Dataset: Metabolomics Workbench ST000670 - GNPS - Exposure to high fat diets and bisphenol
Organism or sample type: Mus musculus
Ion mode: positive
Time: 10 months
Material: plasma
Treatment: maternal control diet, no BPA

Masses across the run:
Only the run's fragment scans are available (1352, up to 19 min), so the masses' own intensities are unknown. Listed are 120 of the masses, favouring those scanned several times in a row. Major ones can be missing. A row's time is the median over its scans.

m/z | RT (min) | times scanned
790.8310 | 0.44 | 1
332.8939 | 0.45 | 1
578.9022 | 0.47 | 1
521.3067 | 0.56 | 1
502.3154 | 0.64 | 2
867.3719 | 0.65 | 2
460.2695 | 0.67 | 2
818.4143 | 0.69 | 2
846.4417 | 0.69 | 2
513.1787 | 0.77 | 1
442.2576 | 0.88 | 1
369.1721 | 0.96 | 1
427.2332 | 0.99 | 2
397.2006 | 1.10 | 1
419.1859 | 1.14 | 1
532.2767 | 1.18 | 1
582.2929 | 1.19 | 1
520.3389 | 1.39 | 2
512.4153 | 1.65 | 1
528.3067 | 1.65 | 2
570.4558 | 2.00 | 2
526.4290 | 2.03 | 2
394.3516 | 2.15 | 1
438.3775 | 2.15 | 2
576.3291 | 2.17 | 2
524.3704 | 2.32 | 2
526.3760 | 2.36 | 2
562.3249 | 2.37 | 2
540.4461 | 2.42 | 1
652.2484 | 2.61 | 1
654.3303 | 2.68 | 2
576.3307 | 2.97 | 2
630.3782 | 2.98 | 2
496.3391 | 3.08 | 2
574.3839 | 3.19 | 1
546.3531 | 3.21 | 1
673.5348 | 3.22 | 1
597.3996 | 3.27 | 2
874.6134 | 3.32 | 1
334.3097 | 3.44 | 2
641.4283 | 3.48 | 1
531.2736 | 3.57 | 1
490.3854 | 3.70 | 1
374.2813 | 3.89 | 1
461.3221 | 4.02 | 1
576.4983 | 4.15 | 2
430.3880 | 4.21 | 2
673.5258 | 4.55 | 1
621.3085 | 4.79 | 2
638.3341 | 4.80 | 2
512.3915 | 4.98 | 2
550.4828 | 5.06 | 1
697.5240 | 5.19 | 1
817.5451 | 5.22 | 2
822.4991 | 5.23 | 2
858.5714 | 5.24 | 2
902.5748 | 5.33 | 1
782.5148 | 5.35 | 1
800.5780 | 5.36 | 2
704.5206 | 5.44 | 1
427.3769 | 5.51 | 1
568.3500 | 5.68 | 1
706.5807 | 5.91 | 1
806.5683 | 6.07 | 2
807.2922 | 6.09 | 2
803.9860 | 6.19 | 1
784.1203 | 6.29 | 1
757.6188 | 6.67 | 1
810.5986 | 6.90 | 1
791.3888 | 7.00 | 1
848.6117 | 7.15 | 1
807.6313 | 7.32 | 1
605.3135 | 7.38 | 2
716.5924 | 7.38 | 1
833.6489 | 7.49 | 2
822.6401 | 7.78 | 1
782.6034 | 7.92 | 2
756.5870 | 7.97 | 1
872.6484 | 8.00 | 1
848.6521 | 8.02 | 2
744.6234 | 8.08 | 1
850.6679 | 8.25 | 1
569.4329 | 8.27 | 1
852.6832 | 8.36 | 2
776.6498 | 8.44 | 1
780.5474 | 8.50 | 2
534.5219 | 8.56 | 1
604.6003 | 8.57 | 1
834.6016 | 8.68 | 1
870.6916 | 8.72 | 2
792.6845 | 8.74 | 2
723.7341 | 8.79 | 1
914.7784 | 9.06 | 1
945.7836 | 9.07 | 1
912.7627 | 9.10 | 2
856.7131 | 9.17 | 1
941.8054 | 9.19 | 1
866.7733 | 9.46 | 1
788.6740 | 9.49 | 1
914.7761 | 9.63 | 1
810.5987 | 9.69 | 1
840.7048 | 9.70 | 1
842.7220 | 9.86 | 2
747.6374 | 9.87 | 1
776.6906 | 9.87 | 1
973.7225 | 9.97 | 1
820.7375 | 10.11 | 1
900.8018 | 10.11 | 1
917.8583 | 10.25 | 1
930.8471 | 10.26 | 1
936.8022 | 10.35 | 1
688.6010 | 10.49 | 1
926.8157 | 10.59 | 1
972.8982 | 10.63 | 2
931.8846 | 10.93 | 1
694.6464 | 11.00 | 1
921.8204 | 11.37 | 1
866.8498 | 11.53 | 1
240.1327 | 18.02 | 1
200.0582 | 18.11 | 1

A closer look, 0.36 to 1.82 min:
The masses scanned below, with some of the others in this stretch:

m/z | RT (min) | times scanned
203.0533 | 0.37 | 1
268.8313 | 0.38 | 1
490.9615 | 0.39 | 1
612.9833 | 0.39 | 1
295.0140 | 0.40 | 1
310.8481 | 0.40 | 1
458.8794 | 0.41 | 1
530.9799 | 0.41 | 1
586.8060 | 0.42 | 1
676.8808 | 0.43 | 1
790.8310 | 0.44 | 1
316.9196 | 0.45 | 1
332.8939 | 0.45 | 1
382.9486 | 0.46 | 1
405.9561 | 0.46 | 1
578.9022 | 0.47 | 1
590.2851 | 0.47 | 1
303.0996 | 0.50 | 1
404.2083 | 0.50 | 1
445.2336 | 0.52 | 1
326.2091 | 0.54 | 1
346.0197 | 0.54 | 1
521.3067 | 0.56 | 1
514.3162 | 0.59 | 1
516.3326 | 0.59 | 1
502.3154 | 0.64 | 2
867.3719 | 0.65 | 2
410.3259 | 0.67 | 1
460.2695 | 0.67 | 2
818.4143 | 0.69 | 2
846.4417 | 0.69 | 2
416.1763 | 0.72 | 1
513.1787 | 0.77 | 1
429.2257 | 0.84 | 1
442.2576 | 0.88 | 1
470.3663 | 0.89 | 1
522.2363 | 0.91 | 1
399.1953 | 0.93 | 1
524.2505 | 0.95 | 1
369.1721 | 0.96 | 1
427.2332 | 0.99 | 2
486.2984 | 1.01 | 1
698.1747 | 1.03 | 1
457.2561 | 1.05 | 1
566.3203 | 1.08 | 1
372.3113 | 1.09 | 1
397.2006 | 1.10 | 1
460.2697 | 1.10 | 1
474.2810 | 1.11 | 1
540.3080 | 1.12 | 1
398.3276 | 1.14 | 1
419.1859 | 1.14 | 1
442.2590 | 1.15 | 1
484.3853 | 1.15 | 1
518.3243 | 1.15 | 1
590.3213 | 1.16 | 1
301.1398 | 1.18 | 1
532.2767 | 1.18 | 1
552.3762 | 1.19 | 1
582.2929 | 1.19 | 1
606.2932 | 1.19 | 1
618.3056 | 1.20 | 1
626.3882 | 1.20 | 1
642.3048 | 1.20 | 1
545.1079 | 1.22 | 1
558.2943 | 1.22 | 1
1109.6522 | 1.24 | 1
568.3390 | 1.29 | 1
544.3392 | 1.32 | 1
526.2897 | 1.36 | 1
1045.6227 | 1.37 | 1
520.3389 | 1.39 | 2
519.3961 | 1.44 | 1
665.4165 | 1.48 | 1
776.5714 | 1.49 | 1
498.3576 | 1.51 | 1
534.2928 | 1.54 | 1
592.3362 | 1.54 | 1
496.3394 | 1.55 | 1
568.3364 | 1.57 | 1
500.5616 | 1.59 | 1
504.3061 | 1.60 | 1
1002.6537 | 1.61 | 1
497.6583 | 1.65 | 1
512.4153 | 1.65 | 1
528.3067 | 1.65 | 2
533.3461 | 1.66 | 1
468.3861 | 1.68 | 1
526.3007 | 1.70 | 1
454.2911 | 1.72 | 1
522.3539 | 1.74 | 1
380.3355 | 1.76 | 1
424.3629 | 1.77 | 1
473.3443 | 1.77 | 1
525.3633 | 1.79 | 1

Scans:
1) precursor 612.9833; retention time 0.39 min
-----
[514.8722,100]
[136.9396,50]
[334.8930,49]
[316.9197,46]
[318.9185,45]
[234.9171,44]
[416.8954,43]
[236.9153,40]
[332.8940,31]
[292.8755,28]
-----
Likely inorganic or metal-containing ion. (p = 0.80)

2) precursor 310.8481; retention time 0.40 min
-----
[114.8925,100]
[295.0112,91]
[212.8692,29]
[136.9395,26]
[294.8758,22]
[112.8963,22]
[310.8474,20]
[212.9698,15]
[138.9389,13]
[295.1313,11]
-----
Likely inorganic or metal-containing ion. (p = 0.80)

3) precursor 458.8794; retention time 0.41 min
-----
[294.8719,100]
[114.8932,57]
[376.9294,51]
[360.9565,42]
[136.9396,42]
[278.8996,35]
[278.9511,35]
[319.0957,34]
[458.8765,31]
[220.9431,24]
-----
Likely inorganic or metal-containing ion. (p = 0.80)

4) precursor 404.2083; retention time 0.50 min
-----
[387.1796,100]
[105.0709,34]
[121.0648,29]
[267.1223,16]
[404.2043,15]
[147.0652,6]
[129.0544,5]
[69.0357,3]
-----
Ion C22H30NO6+, likely [M+NH4]+ of C22H26O6; structure open. (p = 0.99).
Candidates for C22H26O6 [M+NH4]+, with the chance of each: Cc1ccc(C2OC3COC(c4ccc(C)cc4)OC3C(C(O)CO)O2)cc1, p=0.47; Cc1cccc(C2OC3COC(c4cccc(C)c4)OC3C(C(O)CO)O2)c1, p=0.06; Cc1ccccc1C1OC2COC(c3ccccc3C)OC2C(C(O)CO)O1, p=0.05; Cc1ccc(C2OCC(C3OC(c4ccc(C)cc4)OC3C(O)CO)O2)cc1, p=0.04; something else, p=0.38

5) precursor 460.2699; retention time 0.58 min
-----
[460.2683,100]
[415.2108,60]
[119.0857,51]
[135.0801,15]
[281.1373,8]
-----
Tentative composition C26H38NO6+. (p = 0.59)

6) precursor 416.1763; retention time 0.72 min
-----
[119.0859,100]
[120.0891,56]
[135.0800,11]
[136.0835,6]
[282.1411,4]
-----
By mass alone: 119.0859 C9H11+.

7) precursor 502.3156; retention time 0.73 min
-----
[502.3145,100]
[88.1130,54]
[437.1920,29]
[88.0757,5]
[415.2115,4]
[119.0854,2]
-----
By mass alone: 88.1130 C5H14N+, 88.0757 C4H10NO+.

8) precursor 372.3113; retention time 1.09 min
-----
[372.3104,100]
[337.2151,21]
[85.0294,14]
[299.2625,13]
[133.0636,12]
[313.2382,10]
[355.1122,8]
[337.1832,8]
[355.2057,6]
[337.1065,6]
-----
Neutral losses: C3H9N to 313.2382. Tentative composition C21H42NO4+.

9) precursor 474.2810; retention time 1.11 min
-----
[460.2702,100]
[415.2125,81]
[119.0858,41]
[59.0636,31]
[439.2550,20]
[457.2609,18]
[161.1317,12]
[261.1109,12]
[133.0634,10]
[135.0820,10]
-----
By mass alone: 161.1317 C12H17+, 119.0858 C9H11+.

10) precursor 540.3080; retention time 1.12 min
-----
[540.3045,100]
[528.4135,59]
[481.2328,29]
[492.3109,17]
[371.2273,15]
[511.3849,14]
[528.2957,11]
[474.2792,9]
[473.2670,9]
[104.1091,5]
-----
Tentative composition C26H48NNaO7P+. This scan alone may not settle the call.

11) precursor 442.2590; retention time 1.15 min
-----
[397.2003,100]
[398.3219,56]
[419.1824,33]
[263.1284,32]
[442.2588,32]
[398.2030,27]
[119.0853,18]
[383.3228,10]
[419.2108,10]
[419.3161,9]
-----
Tentative composition C26H36NO5+. May be an in-source fragment. (p = 0.84)

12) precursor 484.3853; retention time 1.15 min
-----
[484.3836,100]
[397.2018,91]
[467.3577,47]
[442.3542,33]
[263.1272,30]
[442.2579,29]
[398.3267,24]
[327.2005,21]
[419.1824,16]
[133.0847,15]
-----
Tentative composition C24H54NO8+.

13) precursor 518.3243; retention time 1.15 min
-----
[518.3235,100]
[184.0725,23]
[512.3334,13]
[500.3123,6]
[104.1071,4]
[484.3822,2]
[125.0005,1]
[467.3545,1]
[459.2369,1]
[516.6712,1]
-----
LPC 18:3, C26H48NO7P, [M+H]+; lysophosphatidylcholine by its class-specific fragments.

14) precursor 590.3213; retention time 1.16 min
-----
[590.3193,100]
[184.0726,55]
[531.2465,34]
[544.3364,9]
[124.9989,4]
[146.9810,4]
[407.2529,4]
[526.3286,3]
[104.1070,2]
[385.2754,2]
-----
Tentative composition C30H50NNaO7P+. (p = 0.81) Class: Glycerophospholipids.

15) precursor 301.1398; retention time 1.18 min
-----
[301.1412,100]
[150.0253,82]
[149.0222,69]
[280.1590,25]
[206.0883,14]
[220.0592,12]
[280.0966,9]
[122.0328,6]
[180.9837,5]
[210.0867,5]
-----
Composition C16H22NaO4+; not identified further.

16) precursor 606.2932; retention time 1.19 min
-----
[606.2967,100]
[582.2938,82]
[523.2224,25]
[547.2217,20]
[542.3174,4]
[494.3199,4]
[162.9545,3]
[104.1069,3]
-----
Neutral losses: C3H9N to 547.2217. Tentative composition C30H50KNO7P+. Another ion of the same compound would help confirm this.

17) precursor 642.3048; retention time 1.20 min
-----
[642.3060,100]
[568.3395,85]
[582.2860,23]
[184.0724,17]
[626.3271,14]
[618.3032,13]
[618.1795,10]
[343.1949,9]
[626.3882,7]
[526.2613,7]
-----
Neutral losses: C2H4O2 to 582.2860. Tentative composition C38H44NO8+. Another ion of the same compound would help confirm this.

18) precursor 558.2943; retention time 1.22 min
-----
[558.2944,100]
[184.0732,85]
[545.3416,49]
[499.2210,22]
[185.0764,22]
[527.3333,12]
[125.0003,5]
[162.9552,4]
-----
Neutral losses: C3H9N to 499.2210. A weak lead: LPC 18:2, C26H50NO7P, [M+K]+. Another ion of the same compound would help confirm this. (p = 0.51)

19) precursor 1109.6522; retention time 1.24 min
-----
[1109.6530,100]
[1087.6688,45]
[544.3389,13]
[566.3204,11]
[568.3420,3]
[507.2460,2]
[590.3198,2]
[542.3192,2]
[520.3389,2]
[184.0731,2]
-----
Composition C56H100N2NaO14P2+; not identified further. Another ion of the same compound would help confirm this.

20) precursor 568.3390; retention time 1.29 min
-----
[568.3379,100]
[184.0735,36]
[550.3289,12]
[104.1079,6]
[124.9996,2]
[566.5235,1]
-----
Level 3: LPC 22:6 | C30H50NO7P | [M+H]+.

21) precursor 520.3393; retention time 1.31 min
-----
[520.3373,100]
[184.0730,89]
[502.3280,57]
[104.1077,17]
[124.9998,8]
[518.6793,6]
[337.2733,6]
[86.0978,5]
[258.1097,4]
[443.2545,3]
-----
Lipid: LPC 18:2 (C26H50NO7P, [M+H]+).

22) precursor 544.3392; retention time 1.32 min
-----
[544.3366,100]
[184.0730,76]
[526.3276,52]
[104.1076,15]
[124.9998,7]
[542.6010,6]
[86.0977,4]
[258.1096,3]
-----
Fragments are those of a lysophosphatidylcholine. Mass fits LPC 20:4, C28H50NO7P, as [M+H]+.

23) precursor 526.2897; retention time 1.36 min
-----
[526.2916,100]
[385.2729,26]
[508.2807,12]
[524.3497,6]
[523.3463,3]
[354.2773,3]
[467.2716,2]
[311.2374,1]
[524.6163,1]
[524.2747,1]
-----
LPE 22:6, C27H44NO7P, [M+H]+; lysophosphatidylethanolamine by its class-specific fragments.

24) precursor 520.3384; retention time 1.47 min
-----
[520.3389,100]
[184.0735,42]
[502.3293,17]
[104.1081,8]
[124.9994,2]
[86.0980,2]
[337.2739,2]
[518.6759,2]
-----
LPC 18:2, C26H50NO7P, [M+H]+; lysophosphatidylcholine by its class-specific fragments. The chain is known only by its carbons and double bonds.

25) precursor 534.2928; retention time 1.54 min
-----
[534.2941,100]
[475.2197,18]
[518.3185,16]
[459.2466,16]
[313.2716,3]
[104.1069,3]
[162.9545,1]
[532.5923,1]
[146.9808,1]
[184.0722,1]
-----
Neutral losses: C3H9N to 475.2197. By mass alone: 104.1069 C5H14NO+. Possible markers: 104.1069 (choline).

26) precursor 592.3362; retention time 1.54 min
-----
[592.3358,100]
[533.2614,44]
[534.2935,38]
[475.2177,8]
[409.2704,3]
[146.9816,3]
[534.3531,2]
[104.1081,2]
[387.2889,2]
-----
Ion C30H52NNaO7P+, likely [M+Na]+ of C30H52NO7P; structure open. (p = 0.91)

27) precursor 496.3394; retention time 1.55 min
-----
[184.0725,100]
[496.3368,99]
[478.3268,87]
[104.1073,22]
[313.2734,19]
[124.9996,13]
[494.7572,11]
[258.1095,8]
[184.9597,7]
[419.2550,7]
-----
LPC 16:0, C24H50NO7P, [M+H]+; lysophosphatidylcholine by its class-specific fragments.

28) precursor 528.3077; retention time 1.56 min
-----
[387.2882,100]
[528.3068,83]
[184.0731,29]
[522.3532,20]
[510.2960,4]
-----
Neutral losses: C2H8NO4P to 387.2882. Composition C27H47NO7P+; not identified further. (p = 0.93) Class: Glycerophospholipids. This scan alone may not settle the call.

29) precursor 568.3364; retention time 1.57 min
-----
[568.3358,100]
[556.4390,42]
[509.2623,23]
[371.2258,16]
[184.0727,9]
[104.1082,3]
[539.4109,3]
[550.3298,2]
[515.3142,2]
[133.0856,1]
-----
Neutral losses: C3H9N to 509.2623. Tentative composition C28H52NNaO7P+.

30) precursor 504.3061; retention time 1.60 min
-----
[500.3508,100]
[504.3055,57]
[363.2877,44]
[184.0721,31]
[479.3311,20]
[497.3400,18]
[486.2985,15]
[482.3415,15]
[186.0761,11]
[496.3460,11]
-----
Neutral losses: H2O to 486.2985, C2H8NO4P to 363.2877. Tentative composition C25H47NO7P+. Much of the strong signal is not assigned to this ion.

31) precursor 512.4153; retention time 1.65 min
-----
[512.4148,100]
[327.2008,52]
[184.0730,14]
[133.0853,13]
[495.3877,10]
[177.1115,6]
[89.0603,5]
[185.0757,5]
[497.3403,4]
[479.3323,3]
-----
Ion C26H58NO8+, likely [M+NH4]+ of C26H54O8; structure open. (p = 0.95). Class: Organooxygen compounds.
Candidates for C26H54O8 [M+NH4]+, with the chance of each: Dodecylheptaglycol, CCCCCCCCCCCCOCCOCCOCCOCCOCCOCCOCCO, p=0.18; CCCCCCCCCCC(C)OCCOCCOCCOCCOCCOCCOCCO (in silico), p=0.07; CCCCCCCC(CCCC)OCCOCCOCCOCCOCCOCCOCCO, p=0.06; something else, p=0.69

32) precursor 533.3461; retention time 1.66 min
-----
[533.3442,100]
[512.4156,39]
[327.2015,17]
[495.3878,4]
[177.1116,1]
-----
Appears at about the same time as scan 31, and the two masses fit one molecule, C26H54O8, as [M+NH4]+ there and [M+K]+ here. The ion is then C26H54KO8+.

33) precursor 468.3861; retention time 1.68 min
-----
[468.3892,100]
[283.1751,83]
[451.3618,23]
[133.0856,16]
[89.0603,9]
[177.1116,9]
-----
Ion C24H54NO7+, likely [M+NH4]+ of C24H50O7; structure open. (p = 0.98). Class: Organooxygen compounds.
Candidates for C24H50O7 [M+NH4]+, with the chance of each: Hexaethylene glycol monododecyl ether, CCCCCCCCCCCCOCCOCCOCCOCCOCCOCCO, p=0.45; CCCCCCCCCCC(C)OCCOCCOCCOCCOCCOCCO (in silico), p=0.04; CCCCCCCC(CCCC)OCCOCCOCCOCCOCCOCCO, p=0.03; something else, p=0.48

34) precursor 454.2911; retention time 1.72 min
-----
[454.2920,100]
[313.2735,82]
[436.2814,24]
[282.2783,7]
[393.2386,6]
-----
[M+H]+ of LPE 16:0, C21H44NO7P (rule-based lipid annotation).

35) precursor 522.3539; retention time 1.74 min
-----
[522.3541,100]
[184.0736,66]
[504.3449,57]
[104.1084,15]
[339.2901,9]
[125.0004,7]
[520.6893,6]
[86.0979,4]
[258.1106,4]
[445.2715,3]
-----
Lipid: LPC 18:1 (C26H52NO7P, [M+H]+).

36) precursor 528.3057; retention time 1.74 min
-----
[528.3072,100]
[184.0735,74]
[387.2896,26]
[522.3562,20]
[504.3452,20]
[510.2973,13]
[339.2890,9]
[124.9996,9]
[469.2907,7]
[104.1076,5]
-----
Neutral losses: H2O to 510.2973, C2H8NO4P to 387.2896. Tentative composition C27H47NO7P+. (p = 0.76) Class: Glycerophospholipids.

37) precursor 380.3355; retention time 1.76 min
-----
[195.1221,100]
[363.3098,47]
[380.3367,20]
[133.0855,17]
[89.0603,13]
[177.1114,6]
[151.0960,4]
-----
Neutral losses: NH3 to 363.3098. Likely 3,6,9,12-Tetraoxatetracosan-1-ol, CCCCCCCCCCCCOCCOCCOCCOCCO or a close isomer (C20H42O5, [M+NH4]+). (p = 0.79) Class: Organooxygen compounds.

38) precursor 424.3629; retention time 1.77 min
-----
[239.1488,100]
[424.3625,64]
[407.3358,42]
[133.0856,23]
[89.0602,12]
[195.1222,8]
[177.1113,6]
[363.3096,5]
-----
Neutral losses: NH3 to 407.3358. Likely Laureth-5, CCCCCCCCCCCCOCCOCCOCCOCCOCCO or a close isomer (C22H46O6, [M+NH4]+). (p = 0.78) Class: Organooxygen compounds.

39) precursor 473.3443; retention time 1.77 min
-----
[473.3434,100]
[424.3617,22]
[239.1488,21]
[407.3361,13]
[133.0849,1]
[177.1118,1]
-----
Ion C24H50NaO7+, likely [M+Na]+ of C24H50O7; structure open. (p = 0.89) Class: Organooxygen compounds. Another ion of the same compound would help confirm this.

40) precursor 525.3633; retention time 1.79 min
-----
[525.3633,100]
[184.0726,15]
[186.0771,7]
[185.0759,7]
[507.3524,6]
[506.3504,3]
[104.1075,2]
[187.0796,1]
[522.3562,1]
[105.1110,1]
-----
Neutral losses: H2O to 507.3524. By mass alone: 104.1075 C5H14NO+.

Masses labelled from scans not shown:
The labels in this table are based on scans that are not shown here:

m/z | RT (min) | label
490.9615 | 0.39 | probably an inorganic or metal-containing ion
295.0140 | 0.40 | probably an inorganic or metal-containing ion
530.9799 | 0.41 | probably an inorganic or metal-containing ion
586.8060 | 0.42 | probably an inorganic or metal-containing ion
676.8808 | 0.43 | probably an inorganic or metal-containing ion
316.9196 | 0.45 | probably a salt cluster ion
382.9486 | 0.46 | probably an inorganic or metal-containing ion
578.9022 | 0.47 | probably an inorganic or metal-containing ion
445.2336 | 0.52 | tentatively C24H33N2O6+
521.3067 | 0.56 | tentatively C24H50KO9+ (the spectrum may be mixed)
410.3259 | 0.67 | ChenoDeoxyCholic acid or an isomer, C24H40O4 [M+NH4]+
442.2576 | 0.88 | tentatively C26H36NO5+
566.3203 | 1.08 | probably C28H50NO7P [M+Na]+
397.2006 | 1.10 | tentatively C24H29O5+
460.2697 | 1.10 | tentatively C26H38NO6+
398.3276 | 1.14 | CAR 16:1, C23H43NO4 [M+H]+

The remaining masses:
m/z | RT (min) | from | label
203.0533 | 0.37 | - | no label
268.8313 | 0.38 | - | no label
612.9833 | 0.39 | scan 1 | probably an inorganic or metal-containing ion
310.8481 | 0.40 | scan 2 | probably an inorganic or metal-containing ion
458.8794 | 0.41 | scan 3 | probably an inorganic or metal-containing ion
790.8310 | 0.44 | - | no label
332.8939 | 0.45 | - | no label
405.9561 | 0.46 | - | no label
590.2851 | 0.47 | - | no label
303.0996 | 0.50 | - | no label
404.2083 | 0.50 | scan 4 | probably C22H26O6 [M+NH4]+
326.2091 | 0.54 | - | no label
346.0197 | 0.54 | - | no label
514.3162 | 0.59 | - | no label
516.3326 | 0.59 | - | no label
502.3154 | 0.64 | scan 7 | no label
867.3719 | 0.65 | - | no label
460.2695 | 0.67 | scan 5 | tentatively C26H38NO6+
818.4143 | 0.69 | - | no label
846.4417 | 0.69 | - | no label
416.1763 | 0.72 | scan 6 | no label
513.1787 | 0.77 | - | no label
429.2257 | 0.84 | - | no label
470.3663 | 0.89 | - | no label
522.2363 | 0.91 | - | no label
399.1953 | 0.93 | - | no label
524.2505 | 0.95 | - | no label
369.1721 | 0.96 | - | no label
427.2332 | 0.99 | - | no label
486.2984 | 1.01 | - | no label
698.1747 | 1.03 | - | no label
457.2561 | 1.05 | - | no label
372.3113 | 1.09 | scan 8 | tentatively C21H42NO4+
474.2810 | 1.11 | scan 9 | no label
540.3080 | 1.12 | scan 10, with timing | probably [M+Na]+ of the molecule that gives 518.3243 (LPC 18:3)
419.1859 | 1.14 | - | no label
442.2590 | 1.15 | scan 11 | tentatively C26H36NO5+
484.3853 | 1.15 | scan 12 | tentatively C24H54NO8+
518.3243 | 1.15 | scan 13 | LPC 18:3, C26H48NO7P [M+H]+
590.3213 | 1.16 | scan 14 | tentatively C30H50NNaO7P+
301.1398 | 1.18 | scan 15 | probably C16H22NaO4+
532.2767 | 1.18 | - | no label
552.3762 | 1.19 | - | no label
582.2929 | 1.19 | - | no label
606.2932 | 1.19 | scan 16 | tentatively C30H50KNO7P+
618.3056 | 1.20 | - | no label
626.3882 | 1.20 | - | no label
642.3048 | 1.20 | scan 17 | tentatively C38H44NO8+
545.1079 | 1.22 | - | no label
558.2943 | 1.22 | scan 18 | tentatively LPC 18:2, C26H50NO7P [M+K]+
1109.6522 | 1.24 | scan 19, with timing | probably [2M+Na]+ of the molecule that gives 544.3392 (LPC 20:4)
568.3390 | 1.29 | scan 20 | LPC 22:6, C30H50NO7P [M+H]+
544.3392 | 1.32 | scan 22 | LPC 20:4, C28H50NO7P [M+H]+
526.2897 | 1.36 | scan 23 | LPE 22:6, C27H44NO7P [M+H]+
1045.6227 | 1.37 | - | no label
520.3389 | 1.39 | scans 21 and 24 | LPC 18:2, C26H50NO7P [M+H]+
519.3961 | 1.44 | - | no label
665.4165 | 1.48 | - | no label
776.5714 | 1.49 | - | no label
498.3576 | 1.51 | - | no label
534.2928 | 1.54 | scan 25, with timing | probably [M+K]+ of the molecule that gives 496.3394 (LPC 16:0)
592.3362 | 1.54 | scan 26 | probably C30H52NO7P [M+Na]+
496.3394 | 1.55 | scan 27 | LPC 16:0, C24H50NO7P [M+H]+
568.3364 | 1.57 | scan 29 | tentatively C28H52NNaO7P+
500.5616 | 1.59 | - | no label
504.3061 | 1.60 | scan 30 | tentatively C25H47NO7P+ (the spectrum may be mixed)
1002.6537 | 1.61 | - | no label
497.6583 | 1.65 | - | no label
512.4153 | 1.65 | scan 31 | probably C26H54O8 [M+NH4]+
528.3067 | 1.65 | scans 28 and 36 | probably C27H47NO7P+
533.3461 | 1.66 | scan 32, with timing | probably [M+K]+ of the molecule that gives 512.4153 (C26H54O8)
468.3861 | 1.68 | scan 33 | probably C24H50O7 [M+NH4]+
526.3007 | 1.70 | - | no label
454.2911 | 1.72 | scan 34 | LPE 16:0, C21H44NO7P [M+H]+
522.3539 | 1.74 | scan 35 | LPC 18:1, C26H52NO7P [M+H]+
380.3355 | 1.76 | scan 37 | likely 3,6,9,12-Tetraoxatetracosan-1-ol or an isomer, C20H42O5 [M+NH4]+, usually a lab contaminant
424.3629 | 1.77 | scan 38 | likely Laureth-5 or an isomer, C22H46O6 [M+NH4]+, usually a lab contaminant
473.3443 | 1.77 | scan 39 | probably C24H50O7 [M+Na]+
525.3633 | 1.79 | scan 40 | no label

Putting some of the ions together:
- At 1.15 min, 2 masses probably come from one molecule, LPC 18:3 (C26H48NO7P): 518.3243 [M+H]+ and 540.3080 [M+Na]+.
- At 1.32 min, 2 masses probably come from one molecule, LPC 20:4 (C28H50NO7P): 544.3392 [M+H]+ and 1109.6522 [2M+Na]+.
- At 1.55 min, 2 masses probably come from one molecule, LPC 16:0 (C24H50NO7P): 496.3394 [M+H]+ and 534.2928 [M+K]+.
- At 1.65 min, 2 masses probably come from one molecule, C26H54O8: 512.4153 [M+NH4]+ and 533.3461 [M+K]+.